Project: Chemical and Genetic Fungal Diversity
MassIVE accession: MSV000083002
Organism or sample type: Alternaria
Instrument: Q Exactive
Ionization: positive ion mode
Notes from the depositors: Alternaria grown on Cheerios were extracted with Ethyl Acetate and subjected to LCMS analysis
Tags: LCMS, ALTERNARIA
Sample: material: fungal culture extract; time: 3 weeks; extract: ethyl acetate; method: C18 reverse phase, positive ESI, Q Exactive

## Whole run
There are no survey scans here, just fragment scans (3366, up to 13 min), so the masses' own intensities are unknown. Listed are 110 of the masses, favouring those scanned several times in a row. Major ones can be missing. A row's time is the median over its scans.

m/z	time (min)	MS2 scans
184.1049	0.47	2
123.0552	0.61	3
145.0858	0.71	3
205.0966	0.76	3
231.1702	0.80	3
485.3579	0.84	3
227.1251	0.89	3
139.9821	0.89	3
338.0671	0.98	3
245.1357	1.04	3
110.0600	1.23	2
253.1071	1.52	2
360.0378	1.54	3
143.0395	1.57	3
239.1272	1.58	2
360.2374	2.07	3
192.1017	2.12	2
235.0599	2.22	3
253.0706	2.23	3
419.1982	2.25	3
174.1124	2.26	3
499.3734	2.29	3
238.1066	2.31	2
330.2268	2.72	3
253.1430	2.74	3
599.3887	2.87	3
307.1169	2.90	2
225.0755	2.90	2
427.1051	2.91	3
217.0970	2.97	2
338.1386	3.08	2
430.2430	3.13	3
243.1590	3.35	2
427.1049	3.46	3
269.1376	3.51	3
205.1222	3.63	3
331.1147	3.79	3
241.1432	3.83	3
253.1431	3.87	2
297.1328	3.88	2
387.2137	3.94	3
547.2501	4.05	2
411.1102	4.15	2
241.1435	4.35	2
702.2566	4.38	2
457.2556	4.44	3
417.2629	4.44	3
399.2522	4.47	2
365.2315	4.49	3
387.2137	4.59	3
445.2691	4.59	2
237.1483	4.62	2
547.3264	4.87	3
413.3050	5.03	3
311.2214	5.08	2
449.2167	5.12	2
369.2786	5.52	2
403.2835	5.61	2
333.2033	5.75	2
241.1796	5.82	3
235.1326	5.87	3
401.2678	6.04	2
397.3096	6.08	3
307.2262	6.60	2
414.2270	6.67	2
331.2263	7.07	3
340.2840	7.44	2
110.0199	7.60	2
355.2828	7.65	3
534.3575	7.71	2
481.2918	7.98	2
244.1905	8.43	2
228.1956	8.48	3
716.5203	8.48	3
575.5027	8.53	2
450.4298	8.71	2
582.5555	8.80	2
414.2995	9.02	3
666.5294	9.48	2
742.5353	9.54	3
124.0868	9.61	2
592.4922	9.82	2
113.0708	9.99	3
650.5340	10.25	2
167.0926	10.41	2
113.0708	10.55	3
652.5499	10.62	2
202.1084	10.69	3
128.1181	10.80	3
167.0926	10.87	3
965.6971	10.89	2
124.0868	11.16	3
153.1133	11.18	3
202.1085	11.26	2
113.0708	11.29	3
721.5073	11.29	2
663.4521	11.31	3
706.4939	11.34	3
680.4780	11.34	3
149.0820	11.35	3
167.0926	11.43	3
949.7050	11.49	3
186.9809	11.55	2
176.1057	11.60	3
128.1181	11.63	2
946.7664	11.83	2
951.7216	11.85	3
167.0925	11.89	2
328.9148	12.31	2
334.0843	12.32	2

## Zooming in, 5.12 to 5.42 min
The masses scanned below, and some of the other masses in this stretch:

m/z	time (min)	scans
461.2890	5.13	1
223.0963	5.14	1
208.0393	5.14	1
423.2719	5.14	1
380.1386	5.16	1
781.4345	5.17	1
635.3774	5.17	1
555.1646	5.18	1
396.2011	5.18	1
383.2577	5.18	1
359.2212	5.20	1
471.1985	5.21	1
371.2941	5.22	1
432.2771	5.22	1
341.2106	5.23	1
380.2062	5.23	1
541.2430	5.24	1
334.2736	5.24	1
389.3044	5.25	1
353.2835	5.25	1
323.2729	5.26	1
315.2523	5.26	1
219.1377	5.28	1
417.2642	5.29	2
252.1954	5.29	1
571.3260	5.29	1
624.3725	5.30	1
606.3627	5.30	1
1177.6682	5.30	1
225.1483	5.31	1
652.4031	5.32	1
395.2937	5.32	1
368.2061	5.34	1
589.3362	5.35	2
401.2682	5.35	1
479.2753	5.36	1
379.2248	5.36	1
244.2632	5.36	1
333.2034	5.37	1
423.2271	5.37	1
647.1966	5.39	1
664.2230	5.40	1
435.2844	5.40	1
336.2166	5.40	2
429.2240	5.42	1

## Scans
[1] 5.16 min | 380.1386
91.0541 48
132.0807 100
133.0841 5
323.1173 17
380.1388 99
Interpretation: Likely Benzomalvin B, CN1C(=O)c2ccccc2-n2c(nc3ccccc3c2=O)C1=Cc1ccccc1 (C24H17N3O2, [M+H]+). Class: Pyrimidodiazepines.
Structure candidates for C24H17N3O2 [M+H]+, most likely first:
  0.72 Benzomalvin B, CN1C(=O)c2ccccc2-n2c(nc3ccccc3c2=O)C1=Cc1ccccc1
  0.28 something else
Peak assignments:
  380.1388 precursor
  323.1173 C22H15N2O+ (loss of C2H3NO)
  132.0807 C9H10N+
  91.0541 C7H7+ benzyl/tropylium

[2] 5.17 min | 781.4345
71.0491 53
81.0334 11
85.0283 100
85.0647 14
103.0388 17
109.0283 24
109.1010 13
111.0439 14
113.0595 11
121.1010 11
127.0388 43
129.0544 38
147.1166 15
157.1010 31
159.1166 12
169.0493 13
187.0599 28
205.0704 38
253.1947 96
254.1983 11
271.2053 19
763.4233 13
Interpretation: C41H65O14+; most likely C41H64O14 as [M+H]+. No structure assigned. Class: Steroids and steroid derivatives.
Peak assignments:
  763.4233 C41H63O13+ (loss of H2O)
  271.2053 C19H27O+
  253.1947 C19H25+
  205.0704 C8H13O6+
  187.0599 C8H11O5+
  169.0493 C8H9O4+
  159.1166 C12H15+
  157.1010 C12H13+
  147.1166 C11H15+
  129.0544 C6H9O3+
  127.0388 C6H7O3+
  113.0595 C6H9O2+
  111.0439 C6H7O2+
  109.1010 C8H13+
  109.0283 C6H5O2+
  103.0388 C4H7O3+
  85.0647 C5H9O+
  85.0283 C4H5O2+
  81.0334 C5H5O+
  71.0491 C4H7O+

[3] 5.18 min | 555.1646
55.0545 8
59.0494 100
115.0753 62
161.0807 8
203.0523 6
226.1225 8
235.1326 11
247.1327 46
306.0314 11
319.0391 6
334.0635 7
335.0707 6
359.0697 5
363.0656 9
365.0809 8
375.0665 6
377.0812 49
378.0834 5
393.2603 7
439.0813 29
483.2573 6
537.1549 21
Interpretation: Mass differences fit H2O to 537.1549. By mass alone: 161.0807 C7H13O4+, 115.0753 C6H11O2+, 59.0494 C3H7O+, 55.0545 C4H7+.

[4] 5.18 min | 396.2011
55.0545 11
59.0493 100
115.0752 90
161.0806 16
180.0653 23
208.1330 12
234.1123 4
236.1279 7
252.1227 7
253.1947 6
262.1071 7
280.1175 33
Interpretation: C20H30NO7+; most likely C20H29NO7 as [M+H]+. No structure assigned.
Peak assignments:
  280.1175 C14H18NO5+ (loss of C6H12O2)
  262.1071 C14H16NO4+ (loss of C6H14O3)
  253.1947 C19H25+ (loss of CH5NO7)
  252.1227 C13H18NO4+ (loss of C7H12O3)
  236.1279 C13H18NO3+ (loss of C7H12O4)
  234.1123 C13H16NO3+ (loss of C7H14O4)
  208.1330 C12H18NO2+ (loss of C8H12O5)
  180.0653 C9H10NO3+
  161.0806 C7H13O4+
  115.0752 C6H11O2+
  59.0493 C3H7O+
  55.0545 C4H7+

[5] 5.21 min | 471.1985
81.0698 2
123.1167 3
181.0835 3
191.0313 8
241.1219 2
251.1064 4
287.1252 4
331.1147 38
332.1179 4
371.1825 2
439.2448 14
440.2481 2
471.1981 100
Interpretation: Tentative composition C24H32NaO8+.
Peak assignments:
  471.1981 precursor
  371.1825 C20H28NaO5+ (loss of C4H4O3)
  331.1147 C16H20NaO6+ (loss of C8H12O2)
  287.1252 C15H20NaO4+ (loss of C9H12O4)
  251.1064 C17H15O2+
  241.1219 C16H17O2+
  191.0313 C8H8NaO4+
  181.0835 C8H14NaO3+
  123.1167 C9H15+
  81.0698 C6H9+

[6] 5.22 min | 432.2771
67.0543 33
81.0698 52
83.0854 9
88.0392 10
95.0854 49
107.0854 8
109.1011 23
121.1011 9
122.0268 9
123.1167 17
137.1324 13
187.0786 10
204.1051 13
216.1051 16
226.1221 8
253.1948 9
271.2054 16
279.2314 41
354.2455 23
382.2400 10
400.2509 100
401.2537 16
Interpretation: C22H42NO5S+; most likely C22H41NO5S as [M+H]+. No structure assigned.
Peak assignments:
  400.2509 C21H38NO4S+ (loss of CH4O)
  382.2400 C21H36NO3S+
  354.2455 C20H36NO2S+ (loss of C2H6O3)
  279.2314 C18H31O2+ (loss of C4H11NO3S)
  271.2054 C19H27O+
  253.1948 C19H25+
  226.1221 C15H16NO+
  216.1051 C10H18NO2S+
  204.1051 C9H18NO2S+
  187.0786 C9H15O2S+
  137.1324 C10H17+
  123.1167 C9H15+
  122.0268 C3H8NO2S+
  109.1011 C8H13+
  107.0854 C8H11+
  95.0854 C7H11+
  88.0392 C3H6NO2+
  83.0854 C6H11+
  81.0698 C6H9+
  67.0543 C5H7+

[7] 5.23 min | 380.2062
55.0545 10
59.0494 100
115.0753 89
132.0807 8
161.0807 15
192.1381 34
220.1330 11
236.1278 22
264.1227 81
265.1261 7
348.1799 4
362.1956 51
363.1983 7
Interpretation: C20H30NO6+; most likely C20H29NO6 as [M+H]+. No structure assigned.
Peak assignments:
  362.1956 C20H28NO5+ (loss of H2O)
  348.1799 C19H26NO5+ (loss of CH4O)
  264.1227 C14H18NO4+ (loss of C6H12O2)
  236.1278 C13H18NO3+ (loss of C7H12O3)
  220.1330 C13H18NO2+ (loss of C7H12O4)
  192.1381 C12H18NO+ (loss of C8H12O5)
  161.0807 C7H13O4+
  132.0807 C9H10N+
  115.0753 C6H11O2+
  59.0494 C3H7O+
  55.0545 C4H7+

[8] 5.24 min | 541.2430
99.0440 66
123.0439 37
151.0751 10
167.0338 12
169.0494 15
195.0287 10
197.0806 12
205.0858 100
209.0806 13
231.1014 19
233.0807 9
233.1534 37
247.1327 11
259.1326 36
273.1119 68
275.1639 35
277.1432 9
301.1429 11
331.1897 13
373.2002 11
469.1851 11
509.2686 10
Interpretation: Ranked ion formulas (unconfirmed): C30H37O9+, score 0.83. Under C30H37O9+: assigned product ions: 469.1851 C26H29O8+, 373.2002 C22H29O5+, 331.1897 C20H27O4+, 301.1429 C18H21O4+, 277.1432 C16H21O4+, 275.1639 C17H23O3+, 273.1119 C16H17O4+, 259.1326 C16H19O3+, 247.1327 C15H19O3+, 233.1534 C15H21O2+, 233.0807 C13H13O4+, 231.1014 C14H15O3+, 209.0806 C11H13O4+, 205.0858 C12H13O3+, 197.0806 C10H13O4+, 195.0287 C9H7O5+, 169.0494 C8H9O4+, 167.0338 C8H7O4+, 151.0751 C9H11O2+, 123.0439 C7H7O2+, 99.0440 C5H7O2+.

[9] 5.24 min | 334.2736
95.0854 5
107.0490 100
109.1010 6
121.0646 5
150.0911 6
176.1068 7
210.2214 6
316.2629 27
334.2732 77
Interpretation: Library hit: 4-[(E)-3-Hydroxy-8,10-dimethyl-2-(methylamino)dodec-6-enyl]phenol; C21H35NO2; [M+H]+; C(C)(C=CCCC(O)C(Cc1ccc(O)cc1)NC)CC(C)CC. The spectrum does not place double bonds or branches. Belongs to Benzenoids > Benzene and substituted derivatives.
Peak assignments:
  334.2732 precursor
  316.2629 C21H34NO+ (loss of H2O)
  210.2214 C14H28N+ (loss of C7H8O2)
  176.1068 C11H14NO+ (loss of C10H22O)
  150.0911 C9H12NO+ (loss of C12H24O)
  121.0646 C8H9O+
  109.1010 C8H13+
  107.0490 C7H7O+
  95.0854 C7H11+

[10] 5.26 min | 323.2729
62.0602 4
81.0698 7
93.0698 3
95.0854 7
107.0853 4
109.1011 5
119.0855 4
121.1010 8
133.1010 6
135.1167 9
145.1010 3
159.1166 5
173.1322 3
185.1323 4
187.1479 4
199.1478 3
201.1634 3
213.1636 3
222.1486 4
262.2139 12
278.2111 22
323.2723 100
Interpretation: Ion formula C24H35+; adduct and structure open.
Peak assignments:
  323.2723 precursor
  213.1636 C16H21+ (loss of C8H14)
  201.1634 C15H21+ (loss of C9H14)
  199.1478 C15H19+ (loss of C9H16)
  187.1479 C14H19+ (loss of C10H16)
  185.1323 C14H17+ (loss of C10H18)
  173.1322 C13H17+ (loss of C11H18)
  159.1166 C12H15+ (loss of C12H20)
  145.1010 C11H13+ (loss of C13H22)
  135.1167 C10H15+ (loss of C14H20)
  133.1010 C10H13+ (loss of C14H22)
  119.0855 C9H11+
  109.1011 C8H13+
  107.0853 C8H11+
  95.0854 C7H11+
  93.0698 C7H9+
  81.0698 C6H9+

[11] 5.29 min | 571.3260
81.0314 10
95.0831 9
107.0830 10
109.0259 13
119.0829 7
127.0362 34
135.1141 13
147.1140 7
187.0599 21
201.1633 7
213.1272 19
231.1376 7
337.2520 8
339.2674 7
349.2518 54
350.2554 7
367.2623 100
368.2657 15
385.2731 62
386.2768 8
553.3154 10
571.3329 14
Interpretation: Tentative composition C33H47O8+.
Peak assignments:
  553.3154 C33H45O7+ (loss of H2O)
  385.2731 C25H37O3+ (loss of C8H10O5)
  367.2623 C25H35O2+
  349.2518 C25H33O+
  339.2674 C24H35O+
  337.2520 C24H33O+
  231.1376 C15H19O2+
  213.1272 C15H17O+
  201.1633 C15H21+
  187.0599 C8H11O5+

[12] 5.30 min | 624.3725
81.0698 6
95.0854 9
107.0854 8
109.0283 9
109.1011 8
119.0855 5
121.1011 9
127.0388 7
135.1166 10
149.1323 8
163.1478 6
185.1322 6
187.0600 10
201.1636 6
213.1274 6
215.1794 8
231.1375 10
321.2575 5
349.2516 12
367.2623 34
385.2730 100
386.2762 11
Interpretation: By mass alone: 163.1478 C12H19+, 149.1323 C11H17+, 135.1166 C10H15+, 127.0388 C6H7O3+, 119.0855 C9H11+, 109.1011 C8H13+, 109.0283 C6H5O2+, 107.0854 C8H11+, 95.0854 C7H11+, 81.0698 C6H9+.

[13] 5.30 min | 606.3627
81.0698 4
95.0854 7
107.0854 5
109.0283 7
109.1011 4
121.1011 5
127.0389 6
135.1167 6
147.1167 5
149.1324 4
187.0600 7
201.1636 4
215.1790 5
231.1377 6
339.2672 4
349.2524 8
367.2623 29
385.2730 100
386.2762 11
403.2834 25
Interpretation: Tentative composition C33H52NO9+.
Peak assignments:
  403.2834 C25H39O4+
  385.2730 C25H37O3+
  367.2623 C25H35O2+
  349.2524 C25H33O+
  339.2672 C24H35O+
  231.1377 C15H19O2+
  215.1790 C16H23+
  201.1636 C15H21+
  187.0600 C8H11O5+
  149.1324 C11H17+
  147.1167 C11H15+
  135.1167 C10H15+
  127.0389 C6H7O3+
  109.1011 C8H13+
  109.0283 C6H5O2+
  107.0854 C8H11+
  95.0854 C7H11+
  81.0698 C6H9+

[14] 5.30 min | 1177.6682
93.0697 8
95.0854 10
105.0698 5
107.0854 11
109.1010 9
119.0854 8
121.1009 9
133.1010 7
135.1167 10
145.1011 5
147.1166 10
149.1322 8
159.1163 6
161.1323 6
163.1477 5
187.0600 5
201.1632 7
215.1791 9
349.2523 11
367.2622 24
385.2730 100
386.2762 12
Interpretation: By mass alone: 163.1477 C12H19+, 161.1323 C12H17+, 159.1163 C12H15+, 149.1322 C11H17+, 147.1166 C11H15+, 135.1167 C10H15+, 133.1010 C10H13+, 119.0854 C9H11+, 109.1010 C8H13+, 107.0854 C8H11+, 105.0698 C8H9+, 95.0854 C7H11+, 93.0697 C7H9+.

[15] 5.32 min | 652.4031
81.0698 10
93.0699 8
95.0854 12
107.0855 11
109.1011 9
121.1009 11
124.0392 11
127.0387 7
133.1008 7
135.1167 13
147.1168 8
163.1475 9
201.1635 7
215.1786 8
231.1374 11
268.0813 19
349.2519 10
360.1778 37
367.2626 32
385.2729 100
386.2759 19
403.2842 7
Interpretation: Ranked ion formulas (unconfirmed): C35H58NO10+, score 0.18. By mass alone: 163.1475 C12H19+, 147.1168 C11H15+, 135.1167 C10H15+, 133.1008 C10H13+, 127.0387 C6H7O3+, 124.0392 C6H6NO2+, 109.1011 C8H13+, 107.0855 C8H11+, 95.0854 C7H11+, 93.0699 C7H9+, 81.0698 C6H9+.

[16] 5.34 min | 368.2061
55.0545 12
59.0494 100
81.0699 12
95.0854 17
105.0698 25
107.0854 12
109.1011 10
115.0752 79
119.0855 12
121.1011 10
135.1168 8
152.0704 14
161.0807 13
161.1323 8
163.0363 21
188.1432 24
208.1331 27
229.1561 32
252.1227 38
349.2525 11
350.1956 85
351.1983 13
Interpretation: Tentative composition C19H30NO6+.
Peak assignments:
  350.1956 C19H28NO5+ (loss of H2O)
  252.1227 C13H18NO4+ (loss of C6H12O2)
  208.1331 C12H18NO2+ (loss of C7H12O4)
  188.1432 C13H18N+ (loss of C6H12O6)
  161.1323 C12H17+
  161.0807 C7H13O4+
  152.0704 C8H10NO2+
  135.1168 C10H15+
  119.0855 C9H11+
  115.0752 C6H11O2+
  109.1011 C8H13+
  107.0854 C8H11+
  105.0698 C8H9+
  95.0854 C7H11+
  81.0699 C6H9+
  59.0494 C3H7O+
  55.0545 C4H7+

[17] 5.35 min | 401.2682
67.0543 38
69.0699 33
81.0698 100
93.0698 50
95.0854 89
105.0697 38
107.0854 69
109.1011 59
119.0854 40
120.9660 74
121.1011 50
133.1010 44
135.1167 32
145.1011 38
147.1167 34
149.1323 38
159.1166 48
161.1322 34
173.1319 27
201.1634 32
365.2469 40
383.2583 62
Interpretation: Mass differences fit H2O to 383.2583, 2 H2O to 365.2469. By mass alone: 173.1319 C13H17+, 161.1322 C12H17+, 159.1166 C12H15+, 149.1323 C11H17+, 147.1167 C11H15+, 145.1011 C11H13+, 135.1167 C10H15+, 133.1010 C10H13+, 119.0854 C9H11+, 109.1011 C8H13+, 107.0854 C8H11+, 105.0697 C8H9+, 95.0854 C7H11+, 93.0698 C7H9+, 81.0698 C6H9+, 69.0699 C5H9+, 67.0543 C5H7+.

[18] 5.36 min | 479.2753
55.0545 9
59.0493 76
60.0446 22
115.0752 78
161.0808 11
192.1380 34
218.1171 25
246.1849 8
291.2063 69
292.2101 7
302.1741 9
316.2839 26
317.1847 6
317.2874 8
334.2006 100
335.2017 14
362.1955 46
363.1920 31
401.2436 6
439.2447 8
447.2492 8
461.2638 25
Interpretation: C25H39N2O7+; most likely C25H38N2O7 as [M+H]+. No structure assigned.
Peak assignments:
  461.2638 C25H37N2O6+ (loss of H2O)
  447.2492 C24H35N2O6+ (loss of CH4O)
  439.2447 C22H35N2O7+ (loss of C3H4)
  401.2436 C23H33N2O4+ (loss of C2H6O3)
  363.1920 C19H27N2O5+ (loss of C6H12O2)
  362.1955 C20H28NO5+ (loss of C5H11NO2)
  334.2006 C19H28NO4+ (loss of C6H11NO3)
  317.1847 C18H25N2O3+ (loss of C7H14O4)
  302.1741 C18H24NO3+ (loss of C7H15NO4)
  291.2063 C17H27N2O2+ (loss of C8H12O5)
  246.1849 C16H24NO+
  218.1171 C13H16NO2+
  192.1380 C12H18NO+
  161.0808 C7H13O4+
  115.0752 C6H11O2+
  60.0446 C2H6NO+
  59.0493 C3H7O+
  55.0545 C4H7+

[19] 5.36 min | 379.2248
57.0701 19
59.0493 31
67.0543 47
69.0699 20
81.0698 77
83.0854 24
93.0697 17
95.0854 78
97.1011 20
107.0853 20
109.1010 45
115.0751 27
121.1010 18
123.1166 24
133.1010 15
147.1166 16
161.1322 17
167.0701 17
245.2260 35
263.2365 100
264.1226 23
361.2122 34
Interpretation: Tentative composition C25H31O3+. A better scan would help confirm this.
Structure candidates for C25H32O4 [M+H-H2O]+, most likely first:
  0.19 Melengestrol acetate, C=C1CC2C3C=C(C)C4=CC(=O)CCC4(C)C3CCC2(C)C1(OC(C)=O)C(C)=O
  0.81 something else
Peak assignments:
  167.0701 C9H11O3+
  161.1322 C12H17+
  147.1166 C11H15+
  133.1010 C10H13+
  123.1166 C9H15+
  115.0751 C6H11O2+
  109.1010 C8H13+
  107.0853 C8H11+
  97.1011 C7H13+
  95.0854 C7H11+
  93.0697 C7H9+
  83.0854 C6H11+
  81.0698 C6H9+
  69.0699 C5H9+
  67.0543 C5H7+
  59.0493 C3H7O+
  57.0701 C4H9+

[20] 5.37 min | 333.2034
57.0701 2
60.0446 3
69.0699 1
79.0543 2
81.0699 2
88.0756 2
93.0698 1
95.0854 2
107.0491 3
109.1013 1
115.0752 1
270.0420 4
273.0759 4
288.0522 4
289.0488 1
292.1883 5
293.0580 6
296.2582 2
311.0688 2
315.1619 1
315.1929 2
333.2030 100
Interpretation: Ion formula C18H30NaO4+; adduct and structure open. A better scan would help confirm this.

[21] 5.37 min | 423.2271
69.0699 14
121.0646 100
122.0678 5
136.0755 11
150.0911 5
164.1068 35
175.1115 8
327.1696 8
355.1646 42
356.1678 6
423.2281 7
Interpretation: Likely Alternarizine B, COc1ccc(CC2C(=O)NC(Cc3ccc(OCC=C(C)C)cc3)C(=O)N2C)cc1 or a close isomer (C25H30N2O4, [M+H]+). Class: Carboxylic acids and derivatives.
Peak assignments:
  423.2281 precursor
  355.1646 C20H23N2O4+ (loss of C5H8)
  327.1696 C19H23N2O3+ (loss of C6H8O)
  175.1115 C12H15O+
  164.1068 C10H14NO+
  150.0911 C9H12NO+
  136.0755 C8H10NO+
  121.0646 C8H9O+
  69.0699 C5H9+

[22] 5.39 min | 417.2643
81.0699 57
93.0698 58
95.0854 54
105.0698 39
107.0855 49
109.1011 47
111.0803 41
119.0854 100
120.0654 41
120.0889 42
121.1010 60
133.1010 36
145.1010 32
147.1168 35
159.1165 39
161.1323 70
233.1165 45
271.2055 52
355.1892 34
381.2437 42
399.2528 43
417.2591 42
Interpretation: Tentative composition C25H37O5+. A better scan would help confirm this.
Peak assignments:
  417.2591 precursor
  399.2528 C25H35O4+ (loss of H2O)
  355.1892 C22H27O4+
  271.2055 C19H27O+ (loss of C6H10O4)
  233.1165 C14H17O3+ (loss of C11H20O2)
  161.1323 C12H17+
  159.1165 C12H15+
  147.1168 C11H15+
  145.1010 C11H13+
  133.1010 C10H13+
  119.0854 C9H11+
  111.0803 C7H11O+
  109.1011 C8H13+
  107.0855 C8H11+
  105.0698 C8H9+
  95.0854 C7H11+
  93.0698 C7H9+
  81.0699 C6H9+

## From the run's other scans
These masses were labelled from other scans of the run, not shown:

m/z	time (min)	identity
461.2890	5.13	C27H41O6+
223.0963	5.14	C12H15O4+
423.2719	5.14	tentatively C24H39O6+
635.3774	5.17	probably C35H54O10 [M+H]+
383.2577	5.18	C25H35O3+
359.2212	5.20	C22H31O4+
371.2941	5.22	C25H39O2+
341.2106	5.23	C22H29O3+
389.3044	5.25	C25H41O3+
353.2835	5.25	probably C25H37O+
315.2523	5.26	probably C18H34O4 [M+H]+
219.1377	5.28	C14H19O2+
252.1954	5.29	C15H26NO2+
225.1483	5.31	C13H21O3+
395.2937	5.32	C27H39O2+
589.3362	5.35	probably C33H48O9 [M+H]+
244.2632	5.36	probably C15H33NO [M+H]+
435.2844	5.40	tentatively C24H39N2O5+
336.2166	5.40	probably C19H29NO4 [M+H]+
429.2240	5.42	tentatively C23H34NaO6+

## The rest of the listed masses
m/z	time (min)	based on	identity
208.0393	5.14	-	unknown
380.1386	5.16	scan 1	likely Benzomalvin B, C24H17N3O2 [M+H]+
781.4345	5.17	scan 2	probably C41H64O14 [M+H]+
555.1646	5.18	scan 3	unknown
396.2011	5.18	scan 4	probably C20H29NO7 [M+H]+
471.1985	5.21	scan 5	tentatively C24H32NaO8+
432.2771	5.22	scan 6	probably C22H41NO5S [M+H]+
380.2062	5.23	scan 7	probably C20H29NO6 [M+H]+
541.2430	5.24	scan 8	unknown
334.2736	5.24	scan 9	putatively 4-[(E)-3-Hydroxy-8,10-dimethyl-2-(methylamino)dodec-6-enyl]phenol or an isomer, C21H35NO2 [M+H]+
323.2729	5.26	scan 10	C24H35+
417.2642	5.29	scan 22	tentatively C25H37O5+
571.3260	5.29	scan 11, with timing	probably [M+H-H2O]+ of the molecule that gives 589.3362 (C33H48O9)
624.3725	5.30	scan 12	unknown
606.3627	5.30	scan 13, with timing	probably [M+NH4]+ of the molecule that gives 589.3362 (C33H48O9)
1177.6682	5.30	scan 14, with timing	probably [2M+H]+ of the molecule that gives 589.3362 (C33H48O9)
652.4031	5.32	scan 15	unknown
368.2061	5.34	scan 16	tentatively C19H30NO6+
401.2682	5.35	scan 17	unknown
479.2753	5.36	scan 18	probably C25H38N2O7 [M+H]+
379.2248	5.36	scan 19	tentatively C25H31O3+
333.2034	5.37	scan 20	probably C18H30NaO4+
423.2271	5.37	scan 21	likely Alternarizine B or an isomer, C25H30N2O4 [M+H]+
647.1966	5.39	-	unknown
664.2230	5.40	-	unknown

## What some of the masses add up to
- At 5.35 min, 4 masses probably come from one molecule, C33H48O9: 589.3362 [M+H]+, 606.3627 [M+NH4]+, 571.3260 [M+H-H2O]+ and 1177.6682 [2M+H]+.